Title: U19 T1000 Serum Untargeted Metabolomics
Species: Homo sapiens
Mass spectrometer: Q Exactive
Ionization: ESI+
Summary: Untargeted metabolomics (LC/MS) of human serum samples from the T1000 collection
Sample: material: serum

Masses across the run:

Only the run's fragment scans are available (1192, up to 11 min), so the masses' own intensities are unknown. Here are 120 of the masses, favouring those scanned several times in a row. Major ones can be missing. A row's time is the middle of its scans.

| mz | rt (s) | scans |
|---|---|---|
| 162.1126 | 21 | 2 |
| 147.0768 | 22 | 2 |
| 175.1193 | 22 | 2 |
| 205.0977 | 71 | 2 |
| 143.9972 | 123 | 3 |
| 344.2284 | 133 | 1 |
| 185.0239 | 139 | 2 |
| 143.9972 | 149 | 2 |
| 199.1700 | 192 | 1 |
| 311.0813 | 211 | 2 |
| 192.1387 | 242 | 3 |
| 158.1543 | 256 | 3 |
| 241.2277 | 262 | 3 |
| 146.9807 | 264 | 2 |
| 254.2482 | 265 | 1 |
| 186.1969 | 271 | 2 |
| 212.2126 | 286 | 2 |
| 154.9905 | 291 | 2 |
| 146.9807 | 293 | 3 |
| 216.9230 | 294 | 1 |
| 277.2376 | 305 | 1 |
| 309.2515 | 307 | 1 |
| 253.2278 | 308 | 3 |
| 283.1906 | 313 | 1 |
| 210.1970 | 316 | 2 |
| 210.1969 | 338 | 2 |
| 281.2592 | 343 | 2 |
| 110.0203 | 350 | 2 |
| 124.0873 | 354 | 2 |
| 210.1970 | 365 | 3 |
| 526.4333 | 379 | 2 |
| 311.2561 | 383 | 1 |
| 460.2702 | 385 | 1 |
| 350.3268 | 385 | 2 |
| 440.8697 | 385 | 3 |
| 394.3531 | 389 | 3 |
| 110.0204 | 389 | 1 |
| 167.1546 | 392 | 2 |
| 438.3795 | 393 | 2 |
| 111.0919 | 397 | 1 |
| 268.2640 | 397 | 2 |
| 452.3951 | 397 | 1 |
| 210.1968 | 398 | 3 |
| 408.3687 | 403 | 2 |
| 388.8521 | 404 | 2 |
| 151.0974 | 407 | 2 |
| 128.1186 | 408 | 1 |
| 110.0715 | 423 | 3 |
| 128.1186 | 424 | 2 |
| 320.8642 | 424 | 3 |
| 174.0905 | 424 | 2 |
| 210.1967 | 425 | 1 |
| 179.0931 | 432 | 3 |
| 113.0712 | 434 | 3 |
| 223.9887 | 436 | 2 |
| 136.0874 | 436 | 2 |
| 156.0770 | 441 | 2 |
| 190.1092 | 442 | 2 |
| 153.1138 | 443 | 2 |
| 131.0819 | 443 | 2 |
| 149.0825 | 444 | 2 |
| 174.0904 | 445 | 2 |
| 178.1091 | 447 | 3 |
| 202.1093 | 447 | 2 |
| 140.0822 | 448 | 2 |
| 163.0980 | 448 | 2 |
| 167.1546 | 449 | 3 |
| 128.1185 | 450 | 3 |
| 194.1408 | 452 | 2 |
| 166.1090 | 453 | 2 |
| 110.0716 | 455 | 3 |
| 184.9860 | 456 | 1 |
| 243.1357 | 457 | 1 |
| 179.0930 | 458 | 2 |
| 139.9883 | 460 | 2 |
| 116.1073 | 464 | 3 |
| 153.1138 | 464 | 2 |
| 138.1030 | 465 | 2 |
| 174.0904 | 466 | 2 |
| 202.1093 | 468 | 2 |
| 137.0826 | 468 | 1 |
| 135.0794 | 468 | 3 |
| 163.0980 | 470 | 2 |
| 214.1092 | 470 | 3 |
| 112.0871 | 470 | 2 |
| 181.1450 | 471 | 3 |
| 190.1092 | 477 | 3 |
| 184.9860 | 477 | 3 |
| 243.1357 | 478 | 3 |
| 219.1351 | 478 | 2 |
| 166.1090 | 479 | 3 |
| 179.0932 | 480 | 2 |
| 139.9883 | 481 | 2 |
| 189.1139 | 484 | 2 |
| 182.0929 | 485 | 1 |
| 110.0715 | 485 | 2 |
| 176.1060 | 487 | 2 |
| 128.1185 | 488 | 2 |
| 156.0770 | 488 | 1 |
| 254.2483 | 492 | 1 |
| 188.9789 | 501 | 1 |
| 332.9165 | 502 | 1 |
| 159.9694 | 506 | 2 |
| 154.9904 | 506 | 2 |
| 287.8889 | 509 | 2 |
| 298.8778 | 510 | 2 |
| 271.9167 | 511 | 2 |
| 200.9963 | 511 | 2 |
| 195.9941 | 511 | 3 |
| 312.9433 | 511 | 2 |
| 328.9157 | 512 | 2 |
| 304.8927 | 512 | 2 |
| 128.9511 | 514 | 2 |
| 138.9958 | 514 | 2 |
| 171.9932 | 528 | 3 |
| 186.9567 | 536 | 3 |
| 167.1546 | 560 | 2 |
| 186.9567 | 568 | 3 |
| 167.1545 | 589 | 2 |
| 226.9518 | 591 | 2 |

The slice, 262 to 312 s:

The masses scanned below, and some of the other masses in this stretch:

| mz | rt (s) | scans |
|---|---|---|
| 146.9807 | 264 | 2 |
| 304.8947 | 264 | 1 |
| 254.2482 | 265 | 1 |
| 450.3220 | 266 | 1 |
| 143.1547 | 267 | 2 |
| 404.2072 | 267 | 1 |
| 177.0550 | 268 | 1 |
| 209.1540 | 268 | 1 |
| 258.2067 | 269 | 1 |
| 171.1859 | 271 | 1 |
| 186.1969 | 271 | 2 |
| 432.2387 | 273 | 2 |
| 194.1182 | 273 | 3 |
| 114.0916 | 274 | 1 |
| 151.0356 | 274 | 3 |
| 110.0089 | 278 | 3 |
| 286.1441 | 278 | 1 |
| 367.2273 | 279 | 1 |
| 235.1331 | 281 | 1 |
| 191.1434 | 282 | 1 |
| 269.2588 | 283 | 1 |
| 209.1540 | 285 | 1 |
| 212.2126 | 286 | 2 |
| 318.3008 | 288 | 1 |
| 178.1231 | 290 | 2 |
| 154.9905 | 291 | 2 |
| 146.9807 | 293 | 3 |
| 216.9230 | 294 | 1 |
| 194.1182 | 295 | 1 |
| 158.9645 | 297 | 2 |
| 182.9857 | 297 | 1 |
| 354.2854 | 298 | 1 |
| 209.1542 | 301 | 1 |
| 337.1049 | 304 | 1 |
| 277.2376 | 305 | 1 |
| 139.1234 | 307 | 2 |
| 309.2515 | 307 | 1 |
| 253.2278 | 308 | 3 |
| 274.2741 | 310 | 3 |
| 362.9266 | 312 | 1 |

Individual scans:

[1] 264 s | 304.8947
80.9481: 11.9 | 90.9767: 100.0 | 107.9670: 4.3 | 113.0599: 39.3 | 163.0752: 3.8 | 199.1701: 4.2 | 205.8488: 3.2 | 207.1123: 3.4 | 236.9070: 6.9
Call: Reads as inorganic or metal-containing ion.

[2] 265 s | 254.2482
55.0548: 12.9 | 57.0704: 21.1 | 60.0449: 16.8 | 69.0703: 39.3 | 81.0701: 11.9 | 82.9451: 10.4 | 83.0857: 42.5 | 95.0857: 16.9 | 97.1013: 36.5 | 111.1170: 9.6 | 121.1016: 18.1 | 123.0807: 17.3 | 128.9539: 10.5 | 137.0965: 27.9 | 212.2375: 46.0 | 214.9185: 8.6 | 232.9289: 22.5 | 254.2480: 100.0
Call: C16H32NO+; most likely C16H31NO as [M+H]+. No structure assigned.
Fragment ions: 254.2480 C16H32NO+ precursor | 212.2375 C14H30N+ (loss of C2H2O) | 137.0965 C9H13O+ | 123.0807 C8H11O+ | 121.1016 C9H13+ | 111.1170 C8H15+ | 97.1013 C7H13+ | 95.0857 C7H11+ | 83.0857 C6H11+ | 81.0701 C6H9+ | 69.0703 C5H9+ | 60.0449 C2H6NO+ | 57.0704 C4H9+ | 55.0548 C4H7+
Chance of each structure for C16H31NO [M+H]+: N-[(E)-tetradec-2-enyl]acetamide, CCCCCCCCCCCC=CCNC(C)=O: 22% | other: 78%

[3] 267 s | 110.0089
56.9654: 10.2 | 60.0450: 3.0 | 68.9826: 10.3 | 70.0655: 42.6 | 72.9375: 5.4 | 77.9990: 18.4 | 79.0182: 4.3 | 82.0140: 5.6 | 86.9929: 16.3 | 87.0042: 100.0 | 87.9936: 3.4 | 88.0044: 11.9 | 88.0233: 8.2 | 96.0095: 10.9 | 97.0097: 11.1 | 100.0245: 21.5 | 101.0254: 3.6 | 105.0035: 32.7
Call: Probably not a sample metabolite as such: magnesium adduct ion, MgC3H4NO2+.

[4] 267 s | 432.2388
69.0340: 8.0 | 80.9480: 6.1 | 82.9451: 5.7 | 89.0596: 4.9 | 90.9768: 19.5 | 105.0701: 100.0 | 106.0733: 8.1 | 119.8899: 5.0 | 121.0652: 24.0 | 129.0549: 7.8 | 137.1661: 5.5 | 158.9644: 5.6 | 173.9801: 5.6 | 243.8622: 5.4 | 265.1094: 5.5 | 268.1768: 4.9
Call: Tentative composition C24H34NO6+. This scan alone may not settle the call.
Fragment ions: 268.1768 C11H26NO6+ | 129.0549 C6H9O3+ | 121.0652 C8H9O+ | 105.0701 C8H9+ | 69.0340 C4H5O+

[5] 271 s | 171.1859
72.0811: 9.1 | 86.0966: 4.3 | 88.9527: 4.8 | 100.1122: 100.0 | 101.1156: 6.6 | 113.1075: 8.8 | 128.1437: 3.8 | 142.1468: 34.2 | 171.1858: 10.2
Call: C10H23N2+; most likely C10H22N2 as [M+H]+. No structure assigned.
Fragment ions: 171.1858 C10H23N2+ precursor | 113.1075 C6H13N2+ (loss of C4H10) | 100.1122 C6H14N+ (loss of C4H9N) | 86.0966 C5H12N+ (loss of C5H11N) | 72.0811 C4H10N+ (loss of C6H13N)
Chance of each structure for C10H22N2 [M+H]+: N,N,N',N'-tetraethylethene-1,2-diamine, CCN(C=CN(CC)CC)CC: 17% | other: 83%

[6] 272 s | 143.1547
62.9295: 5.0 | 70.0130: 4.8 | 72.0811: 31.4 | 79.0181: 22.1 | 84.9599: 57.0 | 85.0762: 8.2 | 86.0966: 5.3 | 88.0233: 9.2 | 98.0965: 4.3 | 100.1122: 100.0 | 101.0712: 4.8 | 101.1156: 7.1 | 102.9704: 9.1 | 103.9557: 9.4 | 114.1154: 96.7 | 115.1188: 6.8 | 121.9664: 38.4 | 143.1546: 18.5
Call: C8H19N2+; most likely C8H18N2 as [M+H]+. No structure assigned.
Fragment ions: 143.1546 C8H19N2+ precursor | 100.1122 C6H14N+ (loss of C2H5N) | 98.0965 C6H12N+ (loss of C2H7N) | 86.0966 C5H12N+ (loss of C3H7N) | 85.0762 C4H9N2+ (loss of C4H10) | 72.0811 C4H10N+ (loss of C4H9N)

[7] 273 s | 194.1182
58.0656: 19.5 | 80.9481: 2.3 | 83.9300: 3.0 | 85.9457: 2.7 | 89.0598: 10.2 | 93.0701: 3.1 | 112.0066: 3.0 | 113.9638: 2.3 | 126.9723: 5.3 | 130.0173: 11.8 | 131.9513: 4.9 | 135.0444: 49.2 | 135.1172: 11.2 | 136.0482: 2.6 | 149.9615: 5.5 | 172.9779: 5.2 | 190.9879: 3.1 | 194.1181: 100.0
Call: Tentative composition C11H16NO2+.
Fragment ions: 194.1181 C11H16NO2+ precursor | 135.1172 C10H15+ (loss of CHNO2) | 135.0444 C8H7O2+ (loss of C3H9N) | 93.0701 C7H9+ | 58.0656 C3H8N+
Chance of each structure: (3-carboxyphenyl)methyl-trimethylazanium, C[N+](C)(C)Cc1cccc(C(=O)O)c1 as [M]+: 34% | (4-carboxyphenyl)methyl-trimethylazanium, C[N+](C)(C)Cc1ccc(C(=O)O)cc1 as [M]+: 12% | 1,3-Benzodioxolylbutanamine, CCC(N)Cc1ccc2c(c1)OCO2 as [M+H]+: 5% | other: 49%

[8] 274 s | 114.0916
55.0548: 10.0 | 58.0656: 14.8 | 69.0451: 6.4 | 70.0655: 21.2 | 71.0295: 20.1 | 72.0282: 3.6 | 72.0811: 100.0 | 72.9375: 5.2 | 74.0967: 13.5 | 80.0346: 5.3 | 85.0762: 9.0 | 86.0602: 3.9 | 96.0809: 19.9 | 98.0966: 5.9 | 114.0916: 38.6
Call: C6H12NO+; most likely C6H11NO as [M+H]+. No structure assigned.
Fragment ions: 114.0916 C6H12NO+ precursor | 96.0809 C6H10N+ (loss of H2O) | 72.0811 C4H10N+ (loss of C2H2O) | 70.0655 C4H8N+ (loss of C2H4O) | 58.0656 C3H8N+ (loss of C3H4O) | 55.0548 C4H7+ (loss of C2H5NO)
Chance of each structure for C6H11NO [M+H]+: 3-iminohexan-2-one, CCCC(=N)C(C)=O: 8% | 2-Acetylpyrrolidine, CC(=O)C1CCCN1: 5% | 5-iminohexan-2-one, CC(=N)CCC(C)=O: 3% | other: 84%

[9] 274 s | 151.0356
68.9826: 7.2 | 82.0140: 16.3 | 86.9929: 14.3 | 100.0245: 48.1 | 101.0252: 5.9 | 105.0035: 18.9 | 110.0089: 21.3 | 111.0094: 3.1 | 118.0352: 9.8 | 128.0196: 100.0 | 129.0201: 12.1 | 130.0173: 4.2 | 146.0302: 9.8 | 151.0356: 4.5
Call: Probably not a sample metabolite as such: magnesium adduct ion, MgC5H7N2O2+.

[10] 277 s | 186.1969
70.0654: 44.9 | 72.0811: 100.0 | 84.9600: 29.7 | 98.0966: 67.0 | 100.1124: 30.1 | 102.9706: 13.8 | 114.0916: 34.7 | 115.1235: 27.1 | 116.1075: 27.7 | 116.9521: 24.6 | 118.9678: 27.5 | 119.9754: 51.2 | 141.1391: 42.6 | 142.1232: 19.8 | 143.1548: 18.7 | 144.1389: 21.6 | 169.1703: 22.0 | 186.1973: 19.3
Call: C10H24N3+; most likely C10H23N3 as [M+H]+. No structure assigned.
Fragment ions: 186.1973 C10H24N3+ precursor | 169.1703 C10H21N2+ (loss of NH3) | 143.1548 C8H19N2+ (loss of C2H5N) | 141.1391 C8H17N2+ (loss of C2H7N) | 115.1235 C6H15N2+ (loss of C4H9N) | 100.1124 C6H14N+ (loss of C4H10N2) | 98.0966 C6H12N+ (loss of C4H12N2) | 72.0811 C4H10N+ | 70.0654 C4H8N+

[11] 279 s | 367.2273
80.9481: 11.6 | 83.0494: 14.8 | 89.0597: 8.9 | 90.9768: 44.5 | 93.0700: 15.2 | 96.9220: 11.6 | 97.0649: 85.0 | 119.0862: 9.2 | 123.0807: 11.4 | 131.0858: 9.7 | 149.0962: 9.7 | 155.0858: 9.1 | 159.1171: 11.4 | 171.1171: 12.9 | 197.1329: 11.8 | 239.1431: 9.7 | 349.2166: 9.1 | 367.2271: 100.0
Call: Tentatively Drospirenone, CC12CCC(=O)C=C1C1CC1C1C2CCC2(C)C1C1CC1C21CCC(=O)O1 (C24H30O3, [M+H]+). Likely class: Steroids and steroid derivatives.
Fragment ions: 367.2271 C24H31O3+ precursor | 349.2166 C24H29O2+ (loss of H2O) | 239.1431 C17H19O+ | 197.1329 C15H17+ | 171.1171 C13H15+ | 159.1171 C12H15+ | 155.0858 C12H11+ | 149.0962 C10H13O+ | 131.0858 C10H11+ | 123.0807 C8H11O+ | 119.0862 C9H11+ | 97.0649 C6H9O+ | 93.0700 C7H9+ | 83.0494 C5H7O+
Chance of each structure for C24H30O3 [M+H]+: Drospirenone, CC12CCC(=O)C=C1C1CC1C1C2CCC2(C)C1C1CC1C21CCC(=O)O1: 52% | CC1CC2=CC(=O)CCC2(C)C2CCC3(C)C(C4=CC4C34CCC(=O)O4)C12: 13% | CC1=CC2C(CCC3(C)C2C2CC2C32CCC(=O)O2)C2(C)CCC(=O)C=C12: 8% | CC12CCC(=O)C=C1C1CC1C1C2CCC23CCC(=O)OC2(C)C2CC2C13: 4% | CC12CCC(=O)C=C1C1CC1C1C2CCC2(C)C(CCC(=O)O)=C3CC3C12 (in silico): 3% | other: 20%

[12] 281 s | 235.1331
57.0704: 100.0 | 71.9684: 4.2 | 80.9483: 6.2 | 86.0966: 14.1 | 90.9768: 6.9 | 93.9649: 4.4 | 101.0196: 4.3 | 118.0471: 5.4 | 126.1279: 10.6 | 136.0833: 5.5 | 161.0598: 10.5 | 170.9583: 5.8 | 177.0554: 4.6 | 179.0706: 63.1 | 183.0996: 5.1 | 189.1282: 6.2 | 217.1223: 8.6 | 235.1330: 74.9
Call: Precursor loses C4H8 to 179.0706. Low-mass fragments fit 126.1279 C8H16N+, 86.0966 C5H12N+, 57.0704 C4H9+.

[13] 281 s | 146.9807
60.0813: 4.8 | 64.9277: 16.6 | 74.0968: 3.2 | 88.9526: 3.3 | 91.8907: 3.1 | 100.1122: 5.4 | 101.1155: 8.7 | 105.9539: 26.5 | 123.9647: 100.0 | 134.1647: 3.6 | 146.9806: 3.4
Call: Reads as inorganic or metal-containing ion.

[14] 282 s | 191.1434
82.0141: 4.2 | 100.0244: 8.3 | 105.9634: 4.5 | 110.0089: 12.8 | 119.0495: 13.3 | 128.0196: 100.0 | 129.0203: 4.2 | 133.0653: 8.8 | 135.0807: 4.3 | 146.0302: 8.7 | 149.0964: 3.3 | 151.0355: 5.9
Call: Tentative composition C13H19O+. This spectrum alone may not be enough to confirm it. Much of the strong signal is not assigned to this ion.

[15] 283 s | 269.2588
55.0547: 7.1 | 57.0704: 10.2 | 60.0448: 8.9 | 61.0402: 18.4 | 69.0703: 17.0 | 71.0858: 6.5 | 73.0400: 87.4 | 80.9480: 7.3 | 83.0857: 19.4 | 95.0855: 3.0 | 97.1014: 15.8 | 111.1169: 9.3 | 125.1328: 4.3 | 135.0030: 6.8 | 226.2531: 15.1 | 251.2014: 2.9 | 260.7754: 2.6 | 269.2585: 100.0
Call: C16H33N2O+; most likely C16H32N2O as [M+H]+. No structure assigned.
Fragment ions: 269.2585 C16H33N2O+ precursor | 226.2531 C15H32N+ (loss of HNCO) | 125.1328 C9H17+ | 111.1169 C8H15+ | 97.1014 C7H13+ | 83.0857 C6H11+ | 73.0400 C2H5N2O+ | 71.0858 C5H11+ | 69.0703 C5H9+ | 60.0448 C2H6NO+ | 57.0704 C4H9+ | 55.0547 C4H7+

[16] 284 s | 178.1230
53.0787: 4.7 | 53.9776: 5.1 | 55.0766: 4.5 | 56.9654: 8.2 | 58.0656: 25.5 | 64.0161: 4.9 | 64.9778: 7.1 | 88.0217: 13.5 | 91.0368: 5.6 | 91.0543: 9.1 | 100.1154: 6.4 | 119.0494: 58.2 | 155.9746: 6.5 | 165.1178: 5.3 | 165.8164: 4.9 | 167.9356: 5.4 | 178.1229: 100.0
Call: The ion is C11H16NO+. This scan alone may not settle the call.
Fragment ions: 178.1229 C11H16NO+ precursor | 119.0494 C8H7O+ (loss of C3H9N) | 91.0543 C7H7+ (loss of C4H9NO) | 58.0656 C3H8N+
Chance of each structure for C11H16NO [M]+: (2-formylphenyl)methyl-trimethylazanium, C[N+](C)(C)Cc1ccccc1C=O: 26% | trimethyl(phenacyl)azanium, C[N+](C)(C)CC(=O)c1ccccc1: 16% | (3-formylphenyl)methyl-trimethylazanium, C[N+](C)(C)Cc1cccc(C=O)c1: 8% | (4-formylphenyl)methyl-trimethylazanium, C[N+](C)(C)Cc1ccc(C=O)cc1: 5% | other: 45%

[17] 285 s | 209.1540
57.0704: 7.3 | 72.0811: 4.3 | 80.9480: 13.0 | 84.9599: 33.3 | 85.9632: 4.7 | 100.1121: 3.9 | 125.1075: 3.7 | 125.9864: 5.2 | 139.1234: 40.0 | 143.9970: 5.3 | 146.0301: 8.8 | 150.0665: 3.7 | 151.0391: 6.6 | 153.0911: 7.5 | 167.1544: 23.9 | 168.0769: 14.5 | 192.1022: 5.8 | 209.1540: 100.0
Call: Tentative composition C13H21O2+. This spectrum alone may not be enough to confirm it. Much of the strong signal is not assigned to this ion.

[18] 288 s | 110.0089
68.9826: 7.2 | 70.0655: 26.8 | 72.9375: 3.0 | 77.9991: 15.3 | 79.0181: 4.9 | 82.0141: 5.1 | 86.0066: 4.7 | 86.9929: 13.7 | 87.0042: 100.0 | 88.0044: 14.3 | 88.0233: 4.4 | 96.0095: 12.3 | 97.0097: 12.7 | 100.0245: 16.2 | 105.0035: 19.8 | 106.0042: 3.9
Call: Probably not a sample metabolite as such: magnesium adduct ion, MgC3H4NO2+.

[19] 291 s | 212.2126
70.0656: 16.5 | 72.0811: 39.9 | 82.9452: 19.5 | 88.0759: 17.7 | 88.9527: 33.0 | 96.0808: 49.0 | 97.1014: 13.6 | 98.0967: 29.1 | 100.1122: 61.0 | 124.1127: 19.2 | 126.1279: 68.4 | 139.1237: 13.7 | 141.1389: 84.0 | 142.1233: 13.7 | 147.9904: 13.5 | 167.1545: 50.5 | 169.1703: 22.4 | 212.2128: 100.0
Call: C12H26N3+; most likely C12H25N3 as [M+H]+. No structure assigned.
Fragment ions: 212.2128 C12H26N3+ precursor | 169.1703 C10H21N2+ (loss of C2H5N) | 167.1545 C10H19N2+ (loss of C2H7N) | 141.1389 C8H17N2+ (loss of C4H9N) | 139.1237 C8H15N2+ (loss of C4H11N) | 126.1279 C8H16N+ (loss of C4H10N2) | 124.1127 C8H14N+ (loss of C4H12N2) | 100.1122 C6H14N+ | 98.0967 C6H12N+ | 97.1014 C7H13+ | 96.0808 C6H10N+ | 72.0811 C4H10N+ | 70.0656 C4H8N+

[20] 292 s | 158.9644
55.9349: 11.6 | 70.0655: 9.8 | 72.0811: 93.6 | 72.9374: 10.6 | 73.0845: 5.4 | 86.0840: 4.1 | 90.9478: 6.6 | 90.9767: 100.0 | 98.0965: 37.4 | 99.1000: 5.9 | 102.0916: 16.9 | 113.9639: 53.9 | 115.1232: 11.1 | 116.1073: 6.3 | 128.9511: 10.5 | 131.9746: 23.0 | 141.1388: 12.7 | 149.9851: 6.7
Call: Reads as salt cluster ion. This scan alone may not settle the call.

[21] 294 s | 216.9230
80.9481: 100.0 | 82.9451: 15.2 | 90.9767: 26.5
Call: Probably not a sample metabolite as such: salt cluster ion, C2O2ClF3Na3+.

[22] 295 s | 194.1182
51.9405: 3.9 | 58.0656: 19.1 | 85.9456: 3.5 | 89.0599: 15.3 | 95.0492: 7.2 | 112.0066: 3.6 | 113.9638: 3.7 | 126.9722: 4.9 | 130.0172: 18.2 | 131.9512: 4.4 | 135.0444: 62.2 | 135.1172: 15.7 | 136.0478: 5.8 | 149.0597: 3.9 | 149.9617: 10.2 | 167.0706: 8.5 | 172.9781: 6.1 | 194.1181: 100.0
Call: Tentative composition C11H16NO2+.
Fragment ions: 194.1181 C11H16NO2+ precursor | 149.0597 C9H9O2+ (loss of C2H7N) | 135.1172 C10H15+ (loss of CHNO2) | 135.0444 C8H7O2+ (loss of C3H9N) | 95.0492 C6H7O+ (loss of C5H9NO) | 58.0656 C3H8N+
Chance of each structure: (3-carboxyphenyl)methyl-trimethylazanium, C[N+](C)(C)Cc1cccc(C(=O)O)c1 as [M]+: 34% | (4-carboxyphenyl)methyl-trimethylazanium, C[N+](C)(C)Cc1ccc(C(=O)O)cc1 as [M]+: 12% | 1,3-Benzodioxolylbutanamine, CCC(N)Cc1ccc2c(c1)OCO2 as [M+H]+: 5% | other: 49%

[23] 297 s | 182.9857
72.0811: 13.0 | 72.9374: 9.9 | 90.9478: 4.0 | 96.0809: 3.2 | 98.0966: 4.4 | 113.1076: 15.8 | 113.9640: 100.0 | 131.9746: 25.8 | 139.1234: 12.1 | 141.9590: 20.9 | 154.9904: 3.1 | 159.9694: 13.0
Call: Reads as inorganic or metal-containing ion.

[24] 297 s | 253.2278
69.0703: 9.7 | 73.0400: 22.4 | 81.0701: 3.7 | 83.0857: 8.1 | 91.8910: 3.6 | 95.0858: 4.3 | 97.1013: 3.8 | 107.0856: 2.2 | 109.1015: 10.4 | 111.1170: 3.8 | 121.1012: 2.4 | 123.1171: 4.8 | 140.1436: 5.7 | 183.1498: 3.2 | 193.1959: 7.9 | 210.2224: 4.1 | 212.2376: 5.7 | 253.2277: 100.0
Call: Tentative composition C15H29N2O+.
Fragment ions: 253.2277 C15H29N2O+ precursor | 210.2224 C14H28N+ (loss of HNCO) | 193.1959 C14H25+ (loss of CH4N2O) | 183.1498 C10H19N2O+ (loss of C5H10) | 140.1436 C9H18N+ | 123.1171 C9H15+ | 121.1012 C9H13+ | 111.1170 C8H15+ | 109.1015 C8H13+ | 107.0856 C8H11+ | 97.1013 C7H13+ | 95.0858 C7H11+ | 83.0857 C6H11+ | 81.0701 C6H9+ | 73.0400 C2H5N2O+ | 69.0703 C5H9+

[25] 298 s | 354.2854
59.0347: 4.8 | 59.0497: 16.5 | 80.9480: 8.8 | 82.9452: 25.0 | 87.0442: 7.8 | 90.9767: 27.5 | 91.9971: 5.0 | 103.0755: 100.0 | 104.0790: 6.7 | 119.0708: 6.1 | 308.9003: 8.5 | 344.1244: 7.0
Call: Tentatively CCCCOCCOCCOCOCCOCCOCCCC (C17H36O6, [M+NH4]+).
Fragment ions: 119.0708 C5H11O3+ | 103.0755 C5H11O2+ | 87.0442 C4H7O2+ | 59.0497 C3H7O+
Chance of each structure for C17H36O6 [M+NH4]+: CCCCOCCOCCOCOCCOCCOCCCC: 59% | other: 41%

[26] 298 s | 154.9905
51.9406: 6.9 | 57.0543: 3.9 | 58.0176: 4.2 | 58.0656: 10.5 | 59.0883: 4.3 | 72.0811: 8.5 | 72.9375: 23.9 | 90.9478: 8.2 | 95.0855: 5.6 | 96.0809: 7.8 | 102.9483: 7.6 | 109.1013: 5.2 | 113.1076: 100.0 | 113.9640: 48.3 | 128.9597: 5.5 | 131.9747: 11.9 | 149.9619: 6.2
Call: Reads as inorganic or metal-containing ion.

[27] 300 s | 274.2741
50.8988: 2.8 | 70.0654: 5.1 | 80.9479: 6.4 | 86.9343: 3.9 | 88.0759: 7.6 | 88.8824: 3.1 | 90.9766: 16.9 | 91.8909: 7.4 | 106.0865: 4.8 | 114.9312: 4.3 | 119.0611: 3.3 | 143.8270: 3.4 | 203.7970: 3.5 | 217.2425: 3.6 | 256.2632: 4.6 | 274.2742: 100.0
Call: The ion is C16H36NO2+. This scan alone may not settle the call.

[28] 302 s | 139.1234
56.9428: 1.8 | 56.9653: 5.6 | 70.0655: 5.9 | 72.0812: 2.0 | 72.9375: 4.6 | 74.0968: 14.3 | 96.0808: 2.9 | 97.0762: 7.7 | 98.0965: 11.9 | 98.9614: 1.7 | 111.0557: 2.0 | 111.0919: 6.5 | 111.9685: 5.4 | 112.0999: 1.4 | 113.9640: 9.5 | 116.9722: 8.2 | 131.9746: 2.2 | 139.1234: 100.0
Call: Tentative composition C8H15N2+. This scan alone may not settle the call.
Fragment ions: 139.1234 C8H15N2+ precursor | 111.0919 C6H11N2+ (loss of C2H4) | 98.0965 C6H12N+ (loss of C2H3N) | 97.0762 C5H9N2+ (loss of C3H6) | 96.0808 C6H10N+ (loss of C2H5N) | 74.0968 C4H12N+ (loss of C4H3N) | 72.0812 C4H10N+ (loss of C4H5N) | 70.0655 C4H8N+ (loss of C4H7N)

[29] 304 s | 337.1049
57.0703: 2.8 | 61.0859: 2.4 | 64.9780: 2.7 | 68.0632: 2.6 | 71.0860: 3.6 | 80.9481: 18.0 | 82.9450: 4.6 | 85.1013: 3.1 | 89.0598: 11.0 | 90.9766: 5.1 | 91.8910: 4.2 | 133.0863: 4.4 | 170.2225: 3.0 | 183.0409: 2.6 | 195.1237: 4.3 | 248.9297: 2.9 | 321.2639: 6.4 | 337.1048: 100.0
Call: Tentative composition C18H18NaO5+. This ion alone may not settle the call.

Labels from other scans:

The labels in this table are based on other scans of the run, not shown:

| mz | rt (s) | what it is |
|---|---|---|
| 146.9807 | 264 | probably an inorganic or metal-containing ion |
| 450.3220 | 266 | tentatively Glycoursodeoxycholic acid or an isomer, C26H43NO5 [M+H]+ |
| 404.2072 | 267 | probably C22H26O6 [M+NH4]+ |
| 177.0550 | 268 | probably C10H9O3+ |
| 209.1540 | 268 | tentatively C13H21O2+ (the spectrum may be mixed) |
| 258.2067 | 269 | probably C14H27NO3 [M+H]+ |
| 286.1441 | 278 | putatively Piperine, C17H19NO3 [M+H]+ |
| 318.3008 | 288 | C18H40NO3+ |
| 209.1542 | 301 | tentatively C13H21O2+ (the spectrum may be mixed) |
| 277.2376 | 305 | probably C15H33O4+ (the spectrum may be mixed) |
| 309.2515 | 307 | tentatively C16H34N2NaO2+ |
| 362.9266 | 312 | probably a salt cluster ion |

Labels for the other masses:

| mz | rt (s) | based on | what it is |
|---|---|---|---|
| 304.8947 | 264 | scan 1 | probably an inorganic or metal-containing ion |
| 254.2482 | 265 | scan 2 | probably C16H31NO [M+H]+ |
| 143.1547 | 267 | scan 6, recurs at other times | probably C8H18N2 [M+H]+ (perhaps background, or a peak's tail) |
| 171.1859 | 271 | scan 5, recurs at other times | probably C10H22N2 [M+H]+ (perhaps background, or a peak's tail) |
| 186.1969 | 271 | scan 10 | probably C10H23N3 [M+H]+ |
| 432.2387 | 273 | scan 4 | tentatively C24H34NO6+ |
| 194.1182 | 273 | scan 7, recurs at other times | tentatively C11H16NO2+ (perhaps background, or a peak's tail) |
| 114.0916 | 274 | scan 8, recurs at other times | probably C6H11NO [M+H]+ (perhaps background, or a peak's tail) |
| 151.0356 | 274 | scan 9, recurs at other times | probably a magnesium adduct ion (perhaps background, or a peak's tail) |
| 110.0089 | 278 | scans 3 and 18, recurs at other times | probably a magnesium adduct ion (perhaps background, or a peak's tail) |
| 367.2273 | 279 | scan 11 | tentatively Drospirenone, C24H30O3 [M+H]+ |
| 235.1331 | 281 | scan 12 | not assigned |
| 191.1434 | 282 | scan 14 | tentatively C13H19O+ (the spectrum may be mixed) |
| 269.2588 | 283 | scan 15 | probably C16H32N2O [M+H]+ |
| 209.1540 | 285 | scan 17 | tentatively C13H21O2+ (the spectrum may be mixed) |
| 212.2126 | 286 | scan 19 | probably C12H25N3 [M+H]+ |
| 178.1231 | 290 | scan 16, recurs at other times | probably C11H16NO+ (perhaps background, or a peak's tail) |
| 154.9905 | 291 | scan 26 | probably an inorganic or metal-containing ion |
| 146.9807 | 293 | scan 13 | probably an inorganic or metal-containing ion |
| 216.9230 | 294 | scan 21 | probably a salt cluster ion |
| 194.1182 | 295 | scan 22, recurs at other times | tentatively C11H16NO2+ (perhaps background, or a peak's tail) |
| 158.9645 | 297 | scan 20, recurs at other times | probably a salt cluster ion (perhaps background, or a peak's tail) |
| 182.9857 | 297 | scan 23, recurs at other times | probably an inorganic or metal-containing ion (perhaps background, or a peak's tail) |
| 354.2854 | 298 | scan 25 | tentatively CCCCOCCOCCOCOCCOCCOCCCC, C17H36O6 [M+NH4]+, usually a lab contaminant |
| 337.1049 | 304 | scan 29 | tentatively C18H18NaO5+ |
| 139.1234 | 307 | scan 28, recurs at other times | tentatively C8H15N2+ (perhaps background, or a peak's tail) |
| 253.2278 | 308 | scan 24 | tentatively C15H29N2O+ |
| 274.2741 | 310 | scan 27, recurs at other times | probably C16H36NO2+ (perhaps background, or a peak's tail) |